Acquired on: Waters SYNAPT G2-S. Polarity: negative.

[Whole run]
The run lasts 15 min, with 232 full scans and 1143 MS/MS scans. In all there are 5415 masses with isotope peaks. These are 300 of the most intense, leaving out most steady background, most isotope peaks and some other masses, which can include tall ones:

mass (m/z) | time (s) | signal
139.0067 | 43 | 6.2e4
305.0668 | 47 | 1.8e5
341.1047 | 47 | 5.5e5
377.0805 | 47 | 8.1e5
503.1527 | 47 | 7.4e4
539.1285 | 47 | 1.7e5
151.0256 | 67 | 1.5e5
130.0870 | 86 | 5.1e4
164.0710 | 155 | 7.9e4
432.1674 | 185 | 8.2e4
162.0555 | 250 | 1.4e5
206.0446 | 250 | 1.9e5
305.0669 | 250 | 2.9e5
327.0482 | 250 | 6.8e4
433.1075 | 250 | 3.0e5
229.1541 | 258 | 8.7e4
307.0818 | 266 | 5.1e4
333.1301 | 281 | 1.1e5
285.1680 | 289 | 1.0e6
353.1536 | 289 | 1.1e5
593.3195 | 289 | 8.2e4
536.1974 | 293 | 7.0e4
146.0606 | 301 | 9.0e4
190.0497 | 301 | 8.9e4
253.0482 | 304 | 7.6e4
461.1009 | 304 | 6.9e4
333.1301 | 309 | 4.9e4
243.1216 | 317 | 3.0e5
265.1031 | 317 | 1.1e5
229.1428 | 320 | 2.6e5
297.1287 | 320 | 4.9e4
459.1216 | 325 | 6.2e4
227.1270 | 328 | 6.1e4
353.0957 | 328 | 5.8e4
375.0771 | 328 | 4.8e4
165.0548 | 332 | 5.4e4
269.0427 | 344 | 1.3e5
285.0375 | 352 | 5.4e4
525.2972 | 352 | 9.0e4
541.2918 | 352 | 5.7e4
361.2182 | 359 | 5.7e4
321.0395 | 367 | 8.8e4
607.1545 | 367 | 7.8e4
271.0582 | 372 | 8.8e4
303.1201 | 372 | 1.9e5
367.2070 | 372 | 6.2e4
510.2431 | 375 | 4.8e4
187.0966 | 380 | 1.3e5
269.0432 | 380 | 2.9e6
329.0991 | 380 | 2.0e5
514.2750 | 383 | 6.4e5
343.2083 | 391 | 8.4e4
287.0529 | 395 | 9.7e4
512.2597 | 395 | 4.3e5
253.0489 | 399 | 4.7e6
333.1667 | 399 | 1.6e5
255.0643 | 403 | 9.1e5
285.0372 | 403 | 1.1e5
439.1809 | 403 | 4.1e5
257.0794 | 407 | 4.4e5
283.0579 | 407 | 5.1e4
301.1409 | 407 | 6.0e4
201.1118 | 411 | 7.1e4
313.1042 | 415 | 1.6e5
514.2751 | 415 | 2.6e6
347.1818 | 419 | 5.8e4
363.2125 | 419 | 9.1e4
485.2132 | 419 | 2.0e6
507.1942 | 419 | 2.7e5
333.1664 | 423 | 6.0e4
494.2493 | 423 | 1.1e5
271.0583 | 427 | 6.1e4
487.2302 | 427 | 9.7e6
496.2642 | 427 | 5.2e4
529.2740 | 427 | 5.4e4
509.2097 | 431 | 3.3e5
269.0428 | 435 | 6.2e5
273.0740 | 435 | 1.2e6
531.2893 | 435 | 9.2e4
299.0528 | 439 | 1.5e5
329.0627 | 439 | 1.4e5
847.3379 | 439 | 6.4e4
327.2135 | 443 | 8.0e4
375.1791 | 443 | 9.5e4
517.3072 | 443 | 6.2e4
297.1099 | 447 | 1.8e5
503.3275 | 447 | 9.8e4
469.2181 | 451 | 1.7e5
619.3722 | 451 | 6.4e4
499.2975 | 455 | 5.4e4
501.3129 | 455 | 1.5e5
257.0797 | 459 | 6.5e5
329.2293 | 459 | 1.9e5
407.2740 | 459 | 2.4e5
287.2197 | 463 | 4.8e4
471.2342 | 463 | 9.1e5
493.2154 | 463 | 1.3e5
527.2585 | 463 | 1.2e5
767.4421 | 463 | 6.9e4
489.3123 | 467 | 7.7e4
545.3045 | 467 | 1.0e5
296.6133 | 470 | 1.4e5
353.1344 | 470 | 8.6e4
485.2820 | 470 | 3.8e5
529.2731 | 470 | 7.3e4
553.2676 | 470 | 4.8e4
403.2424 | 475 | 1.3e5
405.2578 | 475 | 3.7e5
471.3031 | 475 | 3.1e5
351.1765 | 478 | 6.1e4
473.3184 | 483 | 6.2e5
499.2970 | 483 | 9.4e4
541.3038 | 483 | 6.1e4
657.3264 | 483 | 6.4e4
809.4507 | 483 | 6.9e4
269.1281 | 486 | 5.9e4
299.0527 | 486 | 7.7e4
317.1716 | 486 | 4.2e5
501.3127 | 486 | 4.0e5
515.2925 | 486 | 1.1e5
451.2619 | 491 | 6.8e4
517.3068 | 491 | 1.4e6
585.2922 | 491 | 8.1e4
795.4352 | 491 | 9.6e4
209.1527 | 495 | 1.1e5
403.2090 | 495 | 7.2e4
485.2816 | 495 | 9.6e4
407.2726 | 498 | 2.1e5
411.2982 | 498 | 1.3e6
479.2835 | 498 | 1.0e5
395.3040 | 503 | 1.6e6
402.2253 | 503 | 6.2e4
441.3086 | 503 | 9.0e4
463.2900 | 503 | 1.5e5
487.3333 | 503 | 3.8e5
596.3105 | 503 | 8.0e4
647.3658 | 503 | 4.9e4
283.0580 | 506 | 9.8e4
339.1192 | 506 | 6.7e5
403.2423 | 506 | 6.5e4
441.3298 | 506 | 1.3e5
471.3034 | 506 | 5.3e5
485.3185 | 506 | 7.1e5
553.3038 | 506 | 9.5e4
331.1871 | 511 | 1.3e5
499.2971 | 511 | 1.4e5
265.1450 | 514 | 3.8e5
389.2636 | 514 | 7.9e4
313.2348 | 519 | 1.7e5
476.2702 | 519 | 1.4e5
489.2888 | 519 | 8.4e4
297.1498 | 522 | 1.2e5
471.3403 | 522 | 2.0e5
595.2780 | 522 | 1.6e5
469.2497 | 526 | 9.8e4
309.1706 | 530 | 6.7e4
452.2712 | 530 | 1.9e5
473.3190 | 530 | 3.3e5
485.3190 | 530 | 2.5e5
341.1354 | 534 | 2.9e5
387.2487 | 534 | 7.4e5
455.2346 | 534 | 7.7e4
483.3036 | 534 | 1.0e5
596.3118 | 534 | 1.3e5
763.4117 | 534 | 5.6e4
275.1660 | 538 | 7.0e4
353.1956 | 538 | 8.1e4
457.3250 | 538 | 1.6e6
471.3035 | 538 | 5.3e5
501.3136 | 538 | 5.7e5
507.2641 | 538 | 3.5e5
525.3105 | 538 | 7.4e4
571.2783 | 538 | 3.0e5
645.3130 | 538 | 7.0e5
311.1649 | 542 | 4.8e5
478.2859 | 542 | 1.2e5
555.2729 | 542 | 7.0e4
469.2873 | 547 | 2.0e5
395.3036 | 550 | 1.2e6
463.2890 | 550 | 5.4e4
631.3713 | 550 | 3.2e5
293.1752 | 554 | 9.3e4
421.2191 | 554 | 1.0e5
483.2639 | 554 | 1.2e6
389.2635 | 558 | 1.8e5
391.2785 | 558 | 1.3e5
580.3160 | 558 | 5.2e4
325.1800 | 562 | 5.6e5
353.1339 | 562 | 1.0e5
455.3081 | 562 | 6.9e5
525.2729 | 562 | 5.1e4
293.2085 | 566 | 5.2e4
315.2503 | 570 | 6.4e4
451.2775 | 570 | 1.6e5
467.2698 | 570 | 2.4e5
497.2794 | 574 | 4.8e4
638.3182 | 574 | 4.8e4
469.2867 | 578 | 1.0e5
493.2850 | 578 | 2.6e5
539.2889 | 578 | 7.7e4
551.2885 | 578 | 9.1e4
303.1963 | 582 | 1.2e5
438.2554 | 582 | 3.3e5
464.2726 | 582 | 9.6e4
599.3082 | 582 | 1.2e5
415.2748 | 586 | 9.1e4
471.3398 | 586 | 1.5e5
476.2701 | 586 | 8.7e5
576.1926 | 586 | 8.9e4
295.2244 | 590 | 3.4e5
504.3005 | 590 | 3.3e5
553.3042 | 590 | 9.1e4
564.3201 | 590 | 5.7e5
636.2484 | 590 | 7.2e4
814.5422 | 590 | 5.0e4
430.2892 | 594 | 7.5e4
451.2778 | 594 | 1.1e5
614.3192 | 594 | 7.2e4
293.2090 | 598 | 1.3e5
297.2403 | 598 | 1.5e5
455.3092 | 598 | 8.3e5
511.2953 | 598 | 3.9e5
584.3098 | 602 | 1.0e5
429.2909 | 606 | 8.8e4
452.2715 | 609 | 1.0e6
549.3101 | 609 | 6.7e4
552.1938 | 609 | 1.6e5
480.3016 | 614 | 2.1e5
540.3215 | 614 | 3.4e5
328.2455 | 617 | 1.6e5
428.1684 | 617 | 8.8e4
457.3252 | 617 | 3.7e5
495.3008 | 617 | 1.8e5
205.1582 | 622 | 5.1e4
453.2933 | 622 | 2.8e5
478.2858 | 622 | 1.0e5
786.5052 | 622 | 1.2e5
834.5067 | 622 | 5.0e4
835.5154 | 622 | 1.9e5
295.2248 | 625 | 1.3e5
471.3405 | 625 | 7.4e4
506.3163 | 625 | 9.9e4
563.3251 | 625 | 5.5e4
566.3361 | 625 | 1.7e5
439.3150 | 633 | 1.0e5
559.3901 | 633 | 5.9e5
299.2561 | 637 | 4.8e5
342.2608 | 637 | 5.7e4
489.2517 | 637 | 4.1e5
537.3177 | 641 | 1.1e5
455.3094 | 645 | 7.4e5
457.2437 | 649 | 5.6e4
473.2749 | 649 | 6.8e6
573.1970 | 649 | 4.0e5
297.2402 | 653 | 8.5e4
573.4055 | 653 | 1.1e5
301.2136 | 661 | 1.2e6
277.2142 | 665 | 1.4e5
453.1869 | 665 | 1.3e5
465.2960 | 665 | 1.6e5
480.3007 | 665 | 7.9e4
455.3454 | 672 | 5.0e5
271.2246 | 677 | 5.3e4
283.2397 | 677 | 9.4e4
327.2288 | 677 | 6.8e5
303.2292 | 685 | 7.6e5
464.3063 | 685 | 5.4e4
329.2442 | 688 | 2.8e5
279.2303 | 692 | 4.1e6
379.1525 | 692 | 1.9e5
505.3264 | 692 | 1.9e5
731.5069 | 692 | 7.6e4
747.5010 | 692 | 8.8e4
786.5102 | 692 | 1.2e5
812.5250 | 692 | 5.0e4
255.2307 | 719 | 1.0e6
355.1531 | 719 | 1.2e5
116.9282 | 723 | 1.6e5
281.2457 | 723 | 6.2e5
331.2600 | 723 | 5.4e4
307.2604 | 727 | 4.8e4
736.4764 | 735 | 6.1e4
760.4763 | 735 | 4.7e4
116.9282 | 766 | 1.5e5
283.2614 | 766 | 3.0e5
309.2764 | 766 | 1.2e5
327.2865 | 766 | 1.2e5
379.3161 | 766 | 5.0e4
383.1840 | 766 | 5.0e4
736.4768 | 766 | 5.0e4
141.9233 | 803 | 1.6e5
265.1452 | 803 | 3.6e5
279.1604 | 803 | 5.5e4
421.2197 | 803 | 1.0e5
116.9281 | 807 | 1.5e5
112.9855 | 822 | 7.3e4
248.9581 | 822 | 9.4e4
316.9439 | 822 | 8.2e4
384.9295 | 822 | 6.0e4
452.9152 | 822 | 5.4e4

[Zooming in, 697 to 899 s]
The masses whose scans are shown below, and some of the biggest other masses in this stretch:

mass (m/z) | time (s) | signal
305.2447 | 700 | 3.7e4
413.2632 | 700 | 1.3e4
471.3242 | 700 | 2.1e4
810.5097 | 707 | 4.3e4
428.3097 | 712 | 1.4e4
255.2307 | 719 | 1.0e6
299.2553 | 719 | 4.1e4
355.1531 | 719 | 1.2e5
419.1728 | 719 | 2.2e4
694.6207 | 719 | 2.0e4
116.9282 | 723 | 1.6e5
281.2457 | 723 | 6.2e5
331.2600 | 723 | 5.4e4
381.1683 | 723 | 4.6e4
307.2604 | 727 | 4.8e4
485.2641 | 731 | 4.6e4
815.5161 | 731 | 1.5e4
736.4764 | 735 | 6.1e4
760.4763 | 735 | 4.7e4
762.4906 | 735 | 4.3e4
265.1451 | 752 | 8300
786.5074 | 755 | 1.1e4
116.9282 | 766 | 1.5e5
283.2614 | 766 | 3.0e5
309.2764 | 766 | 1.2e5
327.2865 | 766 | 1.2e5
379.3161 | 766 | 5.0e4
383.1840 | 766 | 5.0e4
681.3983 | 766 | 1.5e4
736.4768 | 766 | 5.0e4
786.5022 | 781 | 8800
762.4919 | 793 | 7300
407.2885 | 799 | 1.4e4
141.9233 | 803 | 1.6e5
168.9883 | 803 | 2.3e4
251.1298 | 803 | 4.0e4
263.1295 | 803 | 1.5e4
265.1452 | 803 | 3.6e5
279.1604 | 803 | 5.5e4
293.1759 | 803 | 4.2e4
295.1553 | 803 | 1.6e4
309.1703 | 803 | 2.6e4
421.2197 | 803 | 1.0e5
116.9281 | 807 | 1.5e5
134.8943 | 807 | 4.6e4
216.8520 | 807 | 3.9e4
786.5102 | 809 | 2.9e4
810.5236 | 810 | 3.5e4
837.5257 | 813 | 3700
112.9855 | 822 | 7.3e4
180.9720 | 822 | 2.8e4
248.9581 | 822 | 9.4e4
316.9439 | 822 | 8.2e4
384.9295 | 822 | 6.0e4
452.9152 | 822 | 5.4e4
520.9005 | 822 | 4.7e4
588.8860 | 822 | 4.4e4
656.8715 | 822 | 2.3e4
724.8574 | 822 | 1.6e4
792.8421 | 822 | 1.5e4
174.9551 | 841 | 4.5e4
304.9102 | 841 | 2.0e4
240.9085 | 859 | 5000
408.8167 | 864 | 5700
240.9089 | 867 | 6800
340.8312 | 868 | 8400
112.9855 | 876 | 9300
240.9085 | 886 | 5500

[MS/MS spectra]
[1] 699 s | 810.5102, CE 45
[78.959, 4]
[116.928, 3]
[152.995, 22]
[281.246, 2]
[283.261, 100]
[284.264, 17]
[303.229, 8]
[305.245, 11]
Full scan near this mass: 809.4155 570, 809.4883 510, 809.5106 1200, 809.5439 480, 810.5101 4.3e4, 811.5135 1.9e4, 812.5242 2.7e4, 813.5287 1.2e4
Ion formula probably C45H74NNaO8P-. This ion alone may not settle the call. Some main peaks are unassigned, so the spectrum may be mixed.

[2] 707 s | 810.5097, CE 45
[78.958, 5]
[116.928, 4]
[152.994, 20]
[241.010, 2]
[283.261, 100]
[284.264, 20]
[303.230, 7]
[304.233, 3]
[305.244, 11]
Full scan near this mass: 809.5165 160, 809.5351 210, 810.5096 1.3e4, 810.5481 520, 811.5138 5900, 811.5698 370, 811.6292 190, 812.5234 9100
Ion formula probably C45H74NNaO8P-. This ion alone may not settle the call. Some main peaks are unassigned, so the spectrum may be mixed.

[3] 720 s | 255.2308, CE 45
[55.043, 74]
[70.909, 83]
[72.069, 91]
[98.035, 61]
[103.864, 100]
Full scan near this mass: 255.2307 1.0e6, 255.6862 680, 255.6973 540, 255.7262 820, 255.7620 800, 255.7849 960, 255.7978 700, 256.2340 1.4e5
Ion formula probably C16H31O2-. May be an in-source fragment. Some main peaks are unassigned, so the spectrum may be mixed.

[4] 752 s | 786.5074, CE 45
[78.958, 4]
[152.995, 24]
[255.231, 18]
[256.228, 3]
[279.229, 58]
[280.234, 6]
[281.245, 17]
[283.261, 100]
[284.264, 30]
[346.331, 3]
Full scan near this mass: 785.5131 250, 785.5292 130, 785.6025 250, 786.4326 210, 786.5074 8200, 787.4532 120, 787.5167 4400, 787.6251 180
Ion formula probably C45H73NO8P-. Some main peaks are unassigned, so the spectrum may be mixed.

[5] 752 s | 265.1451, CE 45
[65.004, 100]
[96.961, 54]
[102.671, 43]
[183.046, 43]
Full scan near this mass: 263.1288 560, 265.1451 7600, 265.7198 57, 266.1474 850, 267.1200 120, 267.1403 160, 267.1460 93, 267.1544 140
Ion formula probably C15H21O4-. Some main peaks are unassigned, so the spectrum may be mixed.

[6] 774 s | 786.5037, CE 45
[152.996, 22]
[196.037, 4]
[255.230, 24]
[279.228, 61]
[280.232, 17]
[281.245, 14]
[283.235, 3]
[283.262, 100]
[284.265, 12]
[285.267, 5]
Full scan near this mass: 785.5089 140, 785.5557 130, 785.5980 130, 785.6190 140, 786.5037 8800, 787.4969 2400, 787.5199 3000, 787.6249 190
Ion formula probably C45H73NO8P-.

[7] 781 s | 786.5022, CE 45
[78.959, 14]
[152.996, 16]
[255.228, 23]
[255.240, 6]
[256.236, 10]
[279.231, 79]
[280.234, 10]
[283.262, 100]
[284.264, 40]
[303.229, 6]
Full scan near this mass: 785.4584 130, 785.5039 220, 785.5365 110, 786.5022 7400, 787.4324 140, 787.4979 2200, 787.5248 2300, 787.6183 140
Ion formula probably C45H73NO8P-.
Peaks: 78.959 O3P-; 152.996 C3H6O5P-; 279.231 C18H31O2-; 283.262 C18H35O2-

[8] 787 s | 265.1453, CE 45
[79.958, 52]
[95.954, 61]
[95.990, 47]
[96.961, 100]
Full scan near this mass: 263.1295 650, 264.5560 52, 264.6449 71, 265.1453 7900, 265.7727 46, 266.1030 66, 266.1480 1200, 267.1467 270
Ion formula probably C15H21O4-. Some main peaks are unassigned, so the spectrum may be mixed.

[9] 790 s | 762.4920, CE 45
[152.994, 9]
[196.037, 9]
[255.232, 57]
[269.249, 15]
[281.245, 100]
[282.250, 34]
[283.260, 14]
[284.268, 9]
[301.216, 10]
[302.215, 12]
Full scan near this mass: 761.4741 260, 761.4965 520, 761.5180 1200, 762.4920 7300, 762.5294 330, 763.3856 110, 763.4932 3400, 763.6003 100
Ion formula probably C39H73NO11P-.
Peaks: 196.037 C5H11NO5P-; 255.232 C16H31O2-; 269.249 C17H33O2-; 301.216 C20H29O2-; 302.215 C19H28NO2-

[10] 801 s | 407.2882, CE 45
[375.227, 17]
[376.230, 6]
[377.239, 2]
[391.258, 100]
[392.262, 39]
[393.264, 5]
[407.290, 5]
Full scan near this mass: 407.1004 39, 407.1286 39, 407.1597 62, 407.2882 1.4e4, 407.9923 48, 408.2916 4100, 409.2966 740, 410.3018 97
Ion formula probably C28H40P-.
Peaks: 391.258 C27H36P- loss of CH4; 407.290 C28H40P- precursor
Possible structures for C28H41P [M-H]- (probability): 2,4,6,8-tetratert-butyl-5H-benzo[b]phosphindole, CC(C)(C)c1cc(C(C)(C)C)c2[pH]c3c(C(C)(C)C)cc(C(C)(C)C)cc3c2c1 0.11; not listed 0.89

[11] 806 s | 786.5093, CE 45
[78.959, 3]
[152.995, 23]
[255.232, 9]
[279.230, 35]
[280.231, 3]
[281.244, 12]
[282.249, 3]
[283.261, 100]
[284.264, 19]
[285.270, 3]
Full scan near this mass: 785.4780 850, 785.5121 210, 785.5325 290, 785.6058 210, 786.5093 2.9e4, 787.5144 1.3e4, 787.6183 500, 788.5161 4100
Ion formula probably C45H73NO8P-. Some main peaks are unassigned, so the spectrum may be mixed.

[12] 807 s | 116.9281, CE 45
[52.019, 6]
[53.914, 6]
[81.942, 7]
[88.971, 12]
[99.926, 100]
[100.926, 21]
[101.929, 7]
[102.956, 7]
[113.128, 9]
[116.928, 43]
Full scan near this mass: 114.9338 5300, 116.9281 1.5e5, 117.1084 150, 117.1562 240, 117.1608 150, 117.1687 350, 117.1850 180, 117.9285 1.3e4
Formula: undetermined. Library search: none.

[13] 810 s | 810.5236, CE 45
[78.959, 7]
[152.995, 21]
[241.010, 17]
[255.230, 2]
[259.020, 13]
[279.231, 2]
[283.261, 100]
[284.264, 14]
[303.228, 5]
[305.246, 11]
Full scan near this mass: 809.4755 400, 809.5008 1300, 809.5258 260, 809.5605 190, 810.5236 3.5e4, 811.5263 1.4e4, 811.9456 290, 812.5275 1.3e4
Ion formula probably C44H77NO10P-. Some main peaks are unassigned, so the spectrum may be mixed.

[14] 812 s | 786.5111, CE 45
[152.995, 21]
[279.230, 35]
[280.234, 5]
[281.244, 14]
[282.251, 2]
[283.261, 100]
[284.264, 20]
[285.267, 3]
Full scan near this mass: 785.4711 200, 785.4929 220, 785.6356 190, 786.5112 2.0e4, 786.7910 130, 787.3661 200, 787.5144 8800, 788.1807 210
Ion formula probably C45H73NO8P-. Some main peaks are unassigned, so the spectrum may be mixed.

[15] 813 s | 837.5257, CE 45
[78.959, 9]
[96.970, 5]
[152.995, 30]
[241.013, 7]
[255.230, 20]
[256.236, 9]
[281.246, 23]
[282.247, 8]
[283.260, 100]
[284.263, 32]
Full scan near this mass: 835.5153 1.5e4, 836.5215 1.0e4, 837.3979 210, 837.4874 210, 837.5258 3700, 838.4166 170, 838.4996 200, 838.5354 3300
Ion formula probably C46H78O11P-. Some main peaks are unassigned, so the spectrum may be mixed.

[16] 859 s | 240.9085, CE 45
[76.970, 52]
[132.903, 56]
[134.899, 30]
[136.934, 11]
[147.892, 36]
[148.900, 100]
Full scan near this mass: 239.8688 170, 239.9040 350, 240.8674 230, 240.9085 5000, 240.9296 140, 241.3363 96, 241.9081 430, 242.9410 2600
Likely inorganic or metal-containing ion.

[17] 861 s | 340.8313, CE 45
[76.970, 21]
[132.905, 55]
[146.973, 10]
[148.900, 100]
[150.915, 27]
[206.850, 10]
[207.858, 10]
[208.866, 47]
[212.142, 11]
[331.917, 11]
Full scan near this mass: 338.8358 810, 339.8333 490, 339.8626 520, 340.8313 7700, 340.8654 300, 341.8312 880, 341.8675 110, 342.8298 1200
Likely inorganic or metal-containing ion. This scan alone may not settle the call.

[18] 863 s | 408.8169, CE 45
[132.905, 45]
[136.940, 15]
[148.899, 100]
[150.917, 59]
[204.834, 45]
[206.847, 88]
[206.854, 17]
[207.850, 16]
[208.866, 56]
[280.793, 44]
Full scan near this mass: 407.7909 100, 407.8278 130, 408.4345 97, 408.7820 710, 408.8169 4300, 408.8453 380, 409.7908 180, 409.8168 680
Likely inorganic or metal-containing ion.

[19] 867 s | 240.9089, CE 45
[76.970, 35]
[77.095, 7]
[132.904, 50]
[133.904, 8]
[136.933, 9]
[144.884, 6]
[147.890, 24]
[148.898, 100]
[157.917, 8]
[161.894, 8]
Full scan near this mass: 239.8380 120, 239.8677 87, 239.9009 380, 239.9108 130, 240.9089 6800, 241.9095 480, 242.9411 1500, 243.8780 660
Likely inorganic or metal-containing ion.

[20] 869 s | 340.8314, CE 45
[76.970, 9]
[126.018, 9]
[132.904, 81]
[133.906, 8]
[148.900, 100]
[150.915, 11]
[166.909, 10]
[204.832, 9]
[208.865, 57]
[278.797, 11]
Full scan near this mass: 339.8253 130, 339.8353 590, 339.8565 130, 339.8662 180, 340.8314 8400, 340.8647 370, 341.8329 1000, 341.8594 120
Likely inorganic or metal-containing ion.

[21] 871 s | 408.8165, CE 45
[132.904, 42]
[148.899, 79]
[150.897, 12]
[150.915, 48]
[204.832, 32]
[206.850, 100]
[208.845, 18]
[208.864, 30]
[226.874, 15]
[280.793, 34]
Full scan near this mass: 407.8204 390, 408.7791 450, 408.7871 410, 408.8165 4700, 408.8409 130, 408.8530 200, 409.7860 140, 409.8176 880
Likely inorganic or metal-containing ion.

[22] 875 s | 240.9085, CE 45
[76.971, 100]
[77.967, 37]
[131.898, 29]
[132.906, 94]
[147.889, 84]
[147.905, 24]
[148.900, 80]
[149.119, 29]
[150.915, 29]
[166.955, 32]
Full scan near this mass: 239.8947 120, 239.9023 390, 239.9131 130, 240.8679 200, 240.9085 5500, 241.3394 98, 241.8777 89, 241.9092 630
Likely inorganic or metal-containing ion. This scan alone may not settle the call.

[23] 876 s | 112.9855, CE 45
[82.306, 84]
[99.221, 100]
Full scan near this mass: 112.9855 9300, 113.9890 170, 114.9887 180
Likely inorganic or metal-containing ion. This scan alone may not settle the call.

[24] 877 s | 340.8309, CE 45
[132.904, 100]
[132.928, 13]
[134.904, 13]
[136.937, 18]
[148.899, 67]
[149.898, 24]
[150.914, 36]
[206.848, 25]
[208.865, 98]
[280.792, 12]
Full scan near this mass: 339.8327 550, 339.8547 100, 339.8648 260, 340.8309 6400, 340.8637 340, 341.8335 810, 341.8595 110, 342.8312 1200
Likely inorganic or metal-containing ion. This scan alone may not settle the call.

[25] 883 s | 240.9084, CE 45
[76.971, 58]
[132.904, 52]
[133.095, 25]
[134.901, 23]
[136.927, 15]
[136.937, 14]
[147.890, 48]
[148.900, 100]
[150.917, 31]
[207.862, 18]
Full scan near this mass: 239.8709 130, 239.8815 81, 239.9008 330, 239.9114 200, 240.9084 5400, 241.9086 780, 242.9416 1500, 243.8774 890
Likely inorganic or metal-containing ion.

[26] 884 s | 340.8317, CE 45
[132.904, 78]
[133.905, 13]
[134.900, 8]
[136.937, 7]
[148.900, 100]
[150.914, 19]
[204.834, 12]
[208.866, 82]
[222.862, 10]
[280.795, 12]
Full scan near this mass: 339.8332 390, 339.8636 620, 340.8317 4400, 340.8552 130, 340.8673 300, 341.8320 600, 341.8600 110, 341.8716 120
Likely inorganic or metal-containing ion.

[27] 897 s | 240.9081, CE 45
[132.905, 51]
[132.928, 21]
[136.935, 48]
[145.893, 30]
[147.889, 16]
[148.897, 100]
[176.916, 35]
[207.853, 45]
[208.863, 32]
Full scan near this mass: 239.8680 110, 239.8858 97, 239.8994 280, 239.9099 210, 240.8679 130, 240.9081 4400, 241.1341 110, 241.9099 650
Likely inorganic or metal-containing ion. This scan alone may not settle the call.

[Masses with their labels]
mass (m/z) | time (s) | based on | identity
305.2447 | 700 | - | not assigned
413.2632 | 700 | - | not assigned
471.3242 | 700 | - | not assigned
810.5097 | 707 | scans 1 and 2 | tentatively C45H74NNaO8P- (the spectrum may be mixed)
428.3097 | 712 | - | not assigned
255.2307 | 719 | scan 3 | tentatively C16H31O2- (the spectrum may be mixed)
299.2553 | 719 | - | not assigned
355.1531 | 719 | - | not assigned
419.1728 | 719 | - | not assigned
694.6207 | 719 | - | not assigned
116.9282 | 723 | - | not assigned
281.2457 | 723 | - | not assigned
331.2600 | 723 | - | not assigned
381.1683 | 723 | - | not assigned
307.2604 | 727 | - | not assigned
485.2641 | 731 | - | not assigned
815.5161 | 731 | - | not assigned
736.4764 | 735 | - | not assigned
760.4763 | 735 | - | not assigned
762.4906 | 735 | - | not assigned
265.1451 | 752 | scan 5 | tentatively C15H21O4- (the spectrum may be mixed)
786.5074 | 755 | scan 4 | tentatively C45H73NO8P- (the spectrum may be mixed)
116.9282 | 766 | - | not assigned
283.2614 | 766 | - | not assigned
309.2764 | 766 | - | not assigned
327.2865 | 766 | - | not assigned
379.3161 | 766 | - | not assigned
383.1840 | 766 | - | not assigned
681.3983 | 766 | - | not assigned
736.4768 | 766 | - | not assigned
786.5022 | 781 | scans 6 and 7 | tentatively C45H73NO8P-
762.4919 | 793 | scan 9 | tentatively C39H73NO11P-
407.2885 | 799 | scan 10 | tentatively C28H40P-
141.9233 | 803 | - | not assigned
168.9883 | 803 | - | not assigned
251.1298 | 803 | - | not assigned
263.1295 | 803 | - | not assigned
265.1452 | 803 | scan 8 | tentatively C15H21O4- (the spectrum may be mixed)
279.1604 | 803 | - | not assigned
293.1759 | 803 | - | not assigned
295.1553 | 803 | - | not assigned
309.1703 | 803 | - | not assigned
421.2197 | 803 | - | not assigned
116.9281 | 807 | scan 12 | not assigned
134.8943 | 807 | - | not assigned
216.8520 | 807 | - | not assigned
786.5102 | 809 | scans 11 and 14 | tentatively C45H73NO8P- (the spectrum may be mixed)
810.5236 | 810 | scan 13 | tentatively C44H77NO10P- (the spectrum may be mixed)
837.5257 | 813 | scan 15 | tentatively C46H78O11P- (the spectrum may be mixed)
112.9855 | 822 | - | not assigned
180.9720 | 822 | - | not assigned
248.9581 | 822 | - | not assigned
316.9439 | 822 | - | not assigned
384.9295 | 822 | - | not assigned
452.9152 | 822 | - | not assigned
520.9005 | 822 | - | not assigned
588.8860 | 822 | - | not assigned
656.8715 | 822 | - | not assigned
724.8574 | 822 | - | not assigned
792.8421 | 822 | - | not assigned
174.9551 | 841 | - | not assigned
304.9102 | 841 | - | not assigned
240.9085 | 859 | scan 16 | probably an inorganic or metal-containing ion
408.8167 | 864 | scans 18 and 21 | probably an inorganic or metal-containing ion
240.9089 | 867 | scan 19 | probably an inorganic or metal-containing ion
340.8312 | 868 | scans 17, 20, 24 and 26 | probably an inorganic or metal-containing ion
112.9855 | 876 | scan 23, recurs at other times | probably an inorganic or metal-containing ion (perhaps background, or a peak's tail)
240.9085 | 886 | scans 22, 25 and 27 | probably an inorganic or metal-containing ion